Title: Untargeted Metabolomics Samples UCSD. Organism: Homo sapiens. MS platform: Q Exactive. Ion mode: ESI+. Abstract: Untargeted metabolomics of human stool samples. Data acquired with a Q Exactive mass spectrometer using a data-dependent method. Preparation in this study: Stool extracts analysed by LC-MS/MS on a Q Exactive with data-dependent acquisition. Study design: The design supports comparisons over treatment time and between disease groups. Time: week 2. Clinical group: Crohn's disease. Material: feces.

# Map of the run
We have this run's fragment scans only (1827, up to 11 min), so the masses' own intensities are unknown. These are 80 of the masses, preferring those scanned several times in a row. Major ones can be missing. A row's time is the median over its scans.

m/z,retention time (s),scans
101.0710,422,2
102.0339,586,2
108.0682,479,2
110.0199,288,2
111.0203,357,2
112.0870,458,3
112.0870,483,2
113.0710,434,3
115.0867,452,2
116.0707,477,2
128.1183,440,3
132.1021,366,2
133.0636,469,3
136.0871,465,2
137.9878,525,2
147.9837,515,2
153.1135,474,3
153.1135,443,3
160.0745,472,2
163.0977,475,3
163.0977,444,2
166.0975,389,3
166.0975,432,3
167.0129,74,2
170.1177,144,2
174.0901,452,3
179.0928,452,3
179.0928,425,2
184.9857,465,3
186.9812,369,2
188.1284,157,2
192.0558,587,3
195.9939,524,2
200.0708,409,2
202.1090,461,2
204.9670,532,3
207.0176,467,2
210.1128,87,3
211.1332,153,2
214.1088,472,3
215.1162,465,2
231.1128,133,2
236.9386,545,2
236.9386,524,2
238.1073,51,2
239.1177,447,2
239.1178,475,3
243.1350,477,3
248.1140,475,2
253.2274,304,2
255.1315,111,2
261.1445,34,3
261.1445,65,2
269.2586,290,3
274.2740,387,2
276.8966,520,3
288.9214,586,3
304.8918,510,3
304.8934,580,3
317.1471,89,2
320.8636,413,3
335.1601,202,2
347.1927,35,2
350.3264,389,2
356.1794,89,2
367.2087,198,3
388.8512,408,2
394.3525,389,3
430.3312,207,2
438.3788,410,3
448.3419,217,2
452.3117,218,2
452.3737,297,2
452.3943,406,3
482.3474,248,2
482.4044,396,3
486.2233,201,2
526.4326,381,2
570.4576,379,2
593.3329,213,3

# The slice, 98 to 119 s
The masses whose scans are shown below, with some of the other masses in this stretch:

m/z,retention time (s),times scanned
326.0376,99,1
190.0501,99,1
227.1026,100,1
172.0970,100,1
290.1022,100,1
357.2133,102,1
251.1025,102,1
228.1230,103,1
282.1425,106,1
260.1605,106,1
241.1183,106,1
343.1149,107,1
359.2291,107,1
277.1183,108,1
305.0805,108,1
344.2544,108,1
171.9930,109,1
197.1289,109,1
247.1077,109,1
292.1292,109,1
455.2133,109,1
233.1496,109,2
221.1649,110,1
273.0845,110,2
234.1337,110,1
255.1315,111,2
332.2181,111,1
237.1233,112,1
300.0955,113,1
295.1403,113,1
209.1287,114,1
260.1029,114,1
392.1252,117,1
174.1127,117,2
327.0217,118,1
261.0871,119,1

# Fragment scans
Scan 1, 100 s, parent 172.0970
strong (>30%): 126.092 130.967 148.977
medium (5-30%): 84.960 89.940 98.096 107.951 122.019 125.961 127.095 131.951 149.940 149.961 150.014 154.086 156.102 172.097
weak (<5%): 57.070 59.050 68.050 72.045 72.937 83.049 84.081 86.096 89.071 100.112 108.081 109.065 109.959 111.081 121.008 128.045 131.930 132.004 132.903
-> C8H14NO3+; most likely C8H13NO3 as [M+H]+. No structure assigned. Confidence 0.94.
Annotated peaks: 68.050: C4H6N+ | 72.045: C3H6NO+ | 86.096: C5H12N+ (C3H2O3 lost) | 98.096: C6H12N+ (C2H2O3 lost) | 100.112: C6H14N+ (C2O3 lost) | 126.092: C7H12NO+ (CH2O2 lost) | 154.086: C8H12NO2+ (H2O lost) | 172.097: precursor

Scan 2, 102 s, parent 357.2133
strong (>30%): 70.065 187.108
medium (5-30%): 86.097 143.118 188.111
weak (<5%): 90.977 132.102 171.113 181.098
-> C16H29N4O5+; most likely C16H28N4O5 as [M+H]+. No structure assigned. Confidence 0.99. Class: Polypeptides.
Annotated peaks: 70.065: C4H8N+ | 86.097: C5H12N+ | 143.118: C7H15N2O+ | 187.108: C8H15N2O3+

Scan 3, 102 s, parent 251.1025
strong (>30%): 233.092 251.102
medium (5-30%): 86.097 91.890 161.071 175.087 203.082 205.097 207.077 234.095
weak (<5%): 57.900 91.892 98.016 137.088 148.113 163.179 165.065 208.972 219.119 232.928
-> C12H15N2O4+; most likely C12H14N2O4 as [M+H]+. No structure assigned. Confidence 0.83.
Annotated peaks: 148.113: C10H14N+ | 161.071: C9H9N2O+ (C3H6O3 lost) | 165.065: C8H9N2O2+ (C4H6O2 lost) | 175.087: C10H11N2O+ (C2H4O3 lost) | 203.082: C11H11N2O2+ (CH4O2 lost) | 205.097: C11H13N2O2+ (CH2O2 lost) | 207.077: C10H11N2O3+ (C2H4O lost) | 233.092: C12H13N2O3+ (H2O lost) | 251.102: precursor

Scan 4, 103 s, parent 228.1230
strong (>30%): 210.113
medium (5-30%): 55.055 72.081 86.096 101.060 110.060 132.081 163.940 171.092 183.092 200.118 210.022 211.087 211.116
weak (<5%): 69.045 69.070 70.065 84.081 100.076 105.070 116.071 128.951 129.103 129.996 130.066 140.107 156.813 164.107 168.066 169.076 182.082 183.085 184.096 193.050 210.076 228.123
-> C11H18NO4+; most likely C11H17NO4 as [M+H]+. No structure assigned. Confidence 0.87.
Annotated peaks: 55.055: C4H7+ | 70.065: C4H8N+ | 72.081: C4H10N+ | 84.081: C5H10N+ | 86.096: C5H12N+ | 100.076: C5H10NO+ | 101.060: C5H9O2+ | 110.060: C6H8NO+ | 116.071: C5H10NO2+ | 132.081: C9H10N+ | 210.113: C11H16NO3+ (H2O lost) | 228.123: precursor

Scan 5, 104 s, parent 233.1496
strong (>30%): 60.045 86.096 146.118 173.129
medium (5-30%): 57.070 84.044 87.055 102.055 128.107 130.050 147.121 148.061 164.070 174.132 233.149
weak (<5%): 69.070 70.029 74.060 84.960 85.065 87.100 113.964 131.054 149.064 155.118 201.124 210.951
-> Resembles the [M+H]+ spectrum of Ser-Ile (CCC(C)C(NC(=O)C(N)CO)C(=O)O, m/z 219.1339); the precursor differs by +CH2. So [M+H]+ of C10H20N2O4. Likely change: one more CH2 (methylated form or homolog). The scaffold is a hypothesis.
Annotated peaks: 60.045: C2H6NO+ | 69.070: C5H9+ | 74.060: C3H8NO+ | 84.044: C4H6NO+ | 86.096: C5H12N+ | 87.055: C3H7N2O+ | 102.055: C4H8NO2+ | 128.107: C7H14NO+ | 130.050: C5H8NO3+ | 146.118: C7H16NO2+ (C3H5NO2 lost) | 155.118: C8H15N2O+ (C2H6O3 lost) | 173.129: C8H17N2O2+ (C2H4O2 lost) | 201.124: C9H17N2O3+ (CH4O lost) | 233.149: precursor

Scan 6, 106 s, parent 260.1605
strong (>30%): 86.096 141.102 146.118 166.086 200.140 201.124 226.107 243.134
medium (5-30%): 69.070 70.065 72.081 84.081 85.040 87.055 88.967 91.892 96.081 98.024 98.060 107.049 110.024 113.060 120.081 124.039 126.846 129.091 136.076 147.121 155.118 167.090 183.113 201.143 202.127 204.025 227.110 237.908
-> C11H22N3O4+; most likely C11H21N3O4 as [M+H]+. No structure assigned. Confidence 0.98. Class: Carboxylic acids and derivatives.
Annotated peaks: 69.070: C5H9+ | 70.065: C4H8N+ | 72.081: C4H10N+ | 84.081: C5H10N+ | 85.040: C3H5N2O+ | 86.096: C5H12N+ | 87.055: C3H7N2O+ | 96.081: C6H10N+ | 98.024: C4H4NO2+ | 98.060: C5H8NO+ | 107.049: C7H7O+ | 110.024: C5H4NO2+ | 113.060: C6H9O2+ | 120.081: C8H10N+ | 124.039: C6H6NO2+ | 129.091: C7H13O2+ | 136.076: C8H10NO+ | 141.102: C7H13N2O+ | 146.118: C7H16NO2+ | 155.118: C8H15N2O+ | 166.086: C9H12NO2+ | 183.113: C9H15N2O2+ (C2H7NO2 lost) | 200.140: C9H18N3O2+ (C2H4O2 lost) | 201.124: C9H17N2O3+ (C2H5NO lost) | 243.134: C11H19N2O4+ (NH3 lost)
Ranked candidates for C11H21N3O4 [M+H]+: CCC(C)C(NC(=O)C(N)CC(N)=O)C(=O)OC (in silico) 0.10 | other 0.90

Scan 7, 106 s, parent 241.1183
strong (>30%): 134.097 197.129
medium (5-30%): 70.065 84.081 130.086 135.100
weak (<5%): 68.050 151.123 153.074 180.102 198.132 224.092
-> C11H17N2O4+; most likely C11H16N2O4 as [M+H]+. No structure assigned. Confidence 0.91. Class: Carboxylic acids and derivatives.
Annotated peaks: 70.065: C4H8N+ | 84.081: C5H10N+ | 130.086: C6H12NO2+ | 134.097: C9H12N+ | 197.129: C10H17N2O2+ (CO2 lost)
Ranked candidates for C11H16N2O4 [M+H]+: NC(CCCCn1cccc1C(=O)O)C(=O)O (in silico) 0.12 | other 0.88

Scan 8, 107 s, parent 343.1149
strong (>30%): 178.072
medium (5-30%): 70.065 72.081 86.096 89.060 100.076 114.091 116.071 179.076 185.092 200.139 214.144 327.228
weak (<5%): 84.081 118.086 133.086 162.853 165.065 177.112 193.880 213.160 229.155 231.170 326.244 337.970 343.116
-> Fragments with one fitting formula: 116.071 C5H10NO2+, 114.091 C6H12NO+, 100.076 C5H10NO+, 89.060 C4H9O2+, 86.096 C5H12N+, 72.081 C4H10N+, 70.065 C4H8N+. Commonly read as 70.065 (proline immonium), though other structures fit. Ranked ion formulas (unconfirmed): C15H23N2O3S2+, score 0.10.

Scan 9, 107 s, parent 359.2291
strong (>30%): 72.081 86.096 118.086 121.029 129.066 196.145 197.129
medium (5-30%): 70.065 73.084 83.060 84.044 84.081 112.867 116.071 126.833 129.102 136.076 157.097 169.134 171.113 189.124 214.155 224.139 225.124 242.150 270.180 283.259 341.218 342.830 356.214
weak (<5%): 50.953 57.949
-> C16H31N4O5+; most likely C16H30N4O5 as [M+H]+. No structure assigned. Confidence 0.96.
Annotated peaks: 70.065: C4H8N+ | 72.081: C4H10N+ | 83.060: C4H7N2+ | 84.044: C4H6NO+ | 84.081: C5H10N+ | 86.096: C5H12N+ | 116.071: C5H10NO2+ | 118.086: C5H12NO2+ | 121.029: C7H5O2+ | 129.066: C5H9N2O2+ | 129.102: C6H13N2O+ | 136.076: C8H10NO+ | 157.097: C7H13N2O2+ | 169.134: C9H17N2O+ | 171.113: C8H15N2O2+ | 189.124: C8H17N2O3+ | 196.145: C10H18N3O+ | 197.129: C10H17N2O2+ | 214.155: C10H20N3O2+ | 224.139: C11H18N3O2+ | 225.124: C11H17N2O3+ | 242.150: C11H20N3O3+ | 341.218: C16H29N4O4+ (H2O lost)
Ranked candidates for C16H30N4O5 [M+H]+: Gln-Leu-Val, CC(C)CC(NC(=O)C(N)CCC(N)=O)C(=O)NC(C(=O)O)C(C)C 0.12 | Gln-Ile-Val, CCC(C)C(NC(=O)C(N)CCC(N)=O)C(=O)NC(C(=O)O)C(C)C 0.08 | other 0.80

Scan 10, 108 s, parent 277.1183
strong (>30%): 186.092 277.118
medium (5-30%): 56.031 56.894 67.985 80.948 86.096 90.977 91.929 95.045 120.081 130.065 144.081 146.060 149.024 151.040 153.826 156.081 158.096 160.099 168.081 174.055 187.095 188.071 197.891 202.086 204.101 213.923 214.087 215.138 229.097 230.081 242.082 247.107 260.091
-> Ion formula C14H17N2O4+; adduct and structure open. Confidence 0.99.
Annotated peaks: 86.096: C5H12N+ | 120.081: C8H10N+ | 130.065: C9H8N+ | 144.081: C10H10N+ | 146.060: C9H8NO+ | 149.024: C8H5O3+ | 151.040: C8H7O3+ | 156.081: C11H10N+ | 158.096: C11H12N+ | 168.081: C12H10N+ | 174.055: C10H8NO2+ | 186.092: C12H12NO+ (C2H5NO3 lost) | 188.071: C11H10NO2+ (C3H7NO2 lost) | 202.086: C12H12NO2+ (C2H5NO2 lost) | 204.101: C12H14NO2+ (C2H3NO2 lost) | 214.087: C13H12NO2+ (CH5NO2 lost) | 229.097: C13H13N2O2+ (CH4O2 lost) | 230.081: C13H12NO3+ (CH5NO lost) | 242.082: C14H12NO3+ (H2O + NH3 lost) | 247.107: C13H15N2O3+ (CH2O lost) | 260.091: C14H14NO4+ (NH3 lost) | 277.118: precursor

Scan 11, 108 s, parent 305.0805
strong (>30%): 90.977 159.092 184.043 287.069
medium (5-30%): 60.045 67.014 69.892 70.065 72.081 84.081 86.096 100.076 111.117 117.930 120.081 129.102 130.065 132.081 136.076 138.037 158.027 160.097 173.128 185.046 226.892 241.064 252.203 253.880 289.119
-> Tentative composition C11H17N2O6S+. Confidence 0.54.
Annotated peaks: 60.045: C2H6NO+ | 70.065: C4H8N+ | 72.081: C4H10N+ | 84.081: C5H10N+ | 86.096: C5H12N+ | 100.076: C5H10NO+ | 111.117: C8H15+ | 120.081: C8H10N+ | 129.102: C6H13N2O+ | 130.065: C9H8N+ | 132.081: C9H10N+ | 136.076: C8H10NO+ | 138.037: C7H8NS+ | 158.027: C6H8NO2S+ | 159.092: C10H11N2+ | 173.128: C8H17N2O2+ | 184.043: C8H10NO2S+ | 241.064: C10H13N2O3S+ (CH2O2 + H2O lost) | 287.069: C11H15N2O5S+ (H2O lost)

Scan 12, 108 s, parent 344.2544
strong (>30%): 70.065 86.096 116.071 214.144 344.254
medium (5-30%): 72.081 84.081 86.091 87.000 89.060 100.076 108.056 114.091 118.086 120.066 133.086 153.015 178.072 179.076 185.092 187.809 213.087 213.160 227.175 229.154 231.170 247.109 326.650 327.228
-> Ion formula C17H34N3O4+; adduct and structure open. Confidence 0.98.
Annotated peaks: 70.065: C4H8N+ | 72.081: C4H10N+ | 84.081: C5H10N+ | 86.096: C5H12N+ | 100.076: C5H10NO+ | 108.056: C5H6N3+ | 114.091: C6H12NO+ | 116.071: C5H10NO2+ | 118.086: C5H12NO2+ | 120.066: C4H10NO3+ | 185.092: C8H13N2O3+ | 213.160: C11H21N2O2+ | 214.144: C11H20NO3+ | 227.175: C12H23N2O2+ | 229.154: C11H21N2O3+ | 231.170: C11H23N2O3+ | 327.228: C17H31N2O4+ (NH3 lost) | 344.254: precursor

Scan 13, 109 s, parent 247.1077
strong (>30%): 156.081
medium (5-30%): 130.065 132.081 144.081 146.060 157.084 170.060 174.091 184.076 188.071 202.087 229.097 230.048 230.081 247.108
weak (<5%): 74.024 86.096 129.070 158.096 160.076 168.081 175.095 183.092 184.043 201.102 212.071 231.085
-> Ion formula C13H15N2O3+; adduct and structure open. Confidence 1.00.
Annotated peaks: 130.065: C9H8N+ | 132.081: C9H10N+ | 144.081: C10H10N+ | 146.060: C9H8NO+ | 156.081: C11H10N+ (C2H5NO3 lost) | 160.076: C10H10NO+ (C3H5NO2 lost) | 168.081: C12H10N+ (CH5NO3 lost) | 170.060: C11H8NO+ (C2H7NO2 lost) | 174.091: C11H12NO+ (C2H3NO2 lost) | 184.076: C12H10NO+ (CH5NO2 lost) | 188.071: C11H10NO2+ (C2H5NO lost) | 202.087: C12H12NO2+ (CH3NO lost) | 212.071: C13H10NO2+ (H2O + NH3 lost) | 229.097: C13H13N2O2+ (H2O lost) | 230.081: C13H12NO3+ (NH3 lost) | 247.108: precursor

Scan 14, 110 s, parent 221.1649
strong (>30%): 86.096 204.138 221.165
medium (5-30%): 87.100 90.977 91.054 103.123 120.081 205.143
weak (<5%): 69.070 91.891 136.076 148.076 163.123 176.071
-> C13H21N2O+; most likely C13H20N2O as [M+H]+. No structure assigned. Confidence 0.99. Class: Benzene and substituted derivatives.
Annotated peaks: 69.070: C5H9+ | 86.096: C5H12N+ | 91.054: C7H7+ | 103.123: C5H15N2+ | 120.081: C8H10N+ | 163.123: C10H15N2+ (C3H6O lost) | 204.138: C13H18NO+ (NH3 lost) | 221.165: precursor
Ranked candidates for C13H20N2O [M+H]+: N-(5-aminopentyl)-2-phenylacetamide, NCCCCCNC(=O)Cc1ccccc1 (in silico) 0.23 | other 0.77

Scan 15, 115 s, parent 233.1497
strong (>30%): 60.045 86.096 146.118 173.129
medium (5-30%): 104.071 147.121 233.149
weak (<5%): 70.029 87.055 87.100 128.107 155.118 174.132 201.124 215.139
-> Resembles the [M+H]+ spectrum of Ser-Ile (CCC(C)C(NC(=O)C(N)CO)C(=O)O, m/z 219.1339); the precursor differs by +CH2. So [M+H]+ of C10H20N2O4. Probably one more CH2 (methylated form or homolog); the site is not known. Treat the relationship as a lead only.
Annotated peaks: 60.045: C2H6NO+ | 86.096: C5H12N+ | 87.055: C3H7N2O+ | 128.107: C7H14NO+ | 146.118: C7H16NO2+ (C3H5NO2 lost) | 155.118: C8H15N2O+ (C2H6O3 lost) | 173.129: C8H17N2O2+ (C2H4O2 lost) | 201.124: C9H17N2O3+ (CH4O lost) | 215.139: C10H19N2O3+ (H2O lost) | 233.149: precursor

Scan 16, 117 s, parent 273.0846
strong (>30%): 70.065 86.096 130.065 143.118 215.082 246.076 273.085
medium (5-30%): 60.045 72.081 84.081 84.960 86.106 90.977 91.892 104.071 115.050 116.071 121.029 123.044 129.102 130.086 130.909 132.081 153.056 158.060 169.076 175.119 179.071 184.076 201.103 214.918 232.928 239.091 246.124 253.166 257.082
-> Ion formula C12H14N2NaO4+; adduct and structure open. This ion alone may not settle the call. Confidence 0.94.
Annotated peaks: 60.045: C2H6NO+ | 70.065: C4H8N+ | 72.081: C4H10N+ | 84.081: C5H10N+ | 104.071: C4H10NO2+ | 115.050: C4H7N2O2+ | 116.071: C5H10NO2+ | 121.029: C7H5O2+ | 123.044: C7H7O2+ | 130.065: C9H8N+ | 130.086: C6H12NO2+ | 132.081: C9H10N+ | 153.056: C8H9O3+ | 158.060: C10H8NO+ | 169.076: C11H9N2+ | 179.071: C10H11O3+ (C2H3N2NaO lost) | 184.076: C12H10NO+ | 215.082: C12H11N2O2+ | 273.085: precursor

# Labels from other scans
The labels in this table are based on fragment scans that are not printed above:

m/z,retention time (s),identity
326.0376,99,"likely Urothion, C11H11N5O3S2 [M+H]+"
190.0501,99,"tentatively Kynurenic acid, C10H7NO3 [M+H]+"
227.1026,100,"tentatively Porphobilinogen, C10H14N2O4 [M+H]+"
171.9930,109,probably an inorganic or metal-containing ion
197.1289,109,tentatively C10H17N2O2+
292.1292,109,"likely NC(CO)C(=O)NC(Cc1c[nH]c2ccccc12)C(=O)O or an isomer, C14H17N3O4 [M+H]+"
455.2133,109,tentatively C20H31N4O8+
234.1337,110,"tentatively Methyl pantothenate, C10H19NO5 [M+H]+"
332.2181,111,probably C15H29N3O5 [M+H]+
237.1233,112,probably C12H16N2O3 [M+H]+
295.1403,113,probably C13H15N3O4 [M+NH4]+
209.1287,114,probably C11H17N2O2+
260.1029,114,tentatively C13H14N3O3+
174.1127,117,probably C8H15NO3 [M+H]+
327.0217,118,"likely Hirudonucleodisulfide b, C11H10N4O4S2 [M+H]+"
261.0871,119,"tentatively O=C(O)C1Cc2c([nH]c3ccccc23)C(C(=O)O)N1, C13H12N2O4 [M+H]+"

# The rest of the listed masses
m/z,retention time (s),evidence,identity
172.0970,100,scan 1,probably C8H13NO3 [M+H]+
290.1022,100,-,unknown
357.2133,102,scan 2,probably C16H28N4O5 [M+H]+
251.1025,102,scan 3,probably C12H14N2O4 [M+H]+
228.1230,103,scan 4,probably C11H17NO4 [M+H]+
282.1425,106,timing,probably [M+Na]+ of the molecule that gives 260.1605 (C11H21N3O4)
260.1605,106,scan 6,probably C11H21N3O4 [M+H]+
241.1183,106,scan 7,probably C11H16N2O4 [M+H]+
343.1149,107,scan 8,unknown
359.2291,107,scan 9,probably C16H30N4O5 [M+H]+
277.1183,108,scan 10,C14H17N2O4+
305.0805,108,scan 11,tentatively C11H17N2O6S+
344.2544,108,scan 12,C17H34N3O4+
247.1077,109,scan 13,C13H15N2O3+
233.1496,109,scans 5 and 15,probably C10H20N2O4 [M+H]+
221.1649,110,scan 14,probably C13H20N2O [M+H]+
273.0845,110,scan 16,probably C12H14N2NaO4+
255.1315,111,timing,probably [M+Na]+ of the molecule that gives 233.1496 (C10H20N2O4)
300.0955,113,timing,probably [M+Na]+ of the molecule that gives 295.1403 (C13H15N3O4)
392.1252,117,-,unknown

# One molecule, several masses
- At 106 s, 2 masses probably come from one molecule, C11H21N3O4: 260.1605 [M+H]+ and 282.1425 [M+Na]+.
- At 109 s, 2 masses probably come from one molecule, C10H20N2O4: 233.1496 [M+H]+ and 255.1315 [M+Na]+.
- At 113 s, 2 masses probably come from one molecule, C13H15N3O4: 295.1403 [M+NH4]+ and 300.0955 [M+Na]+.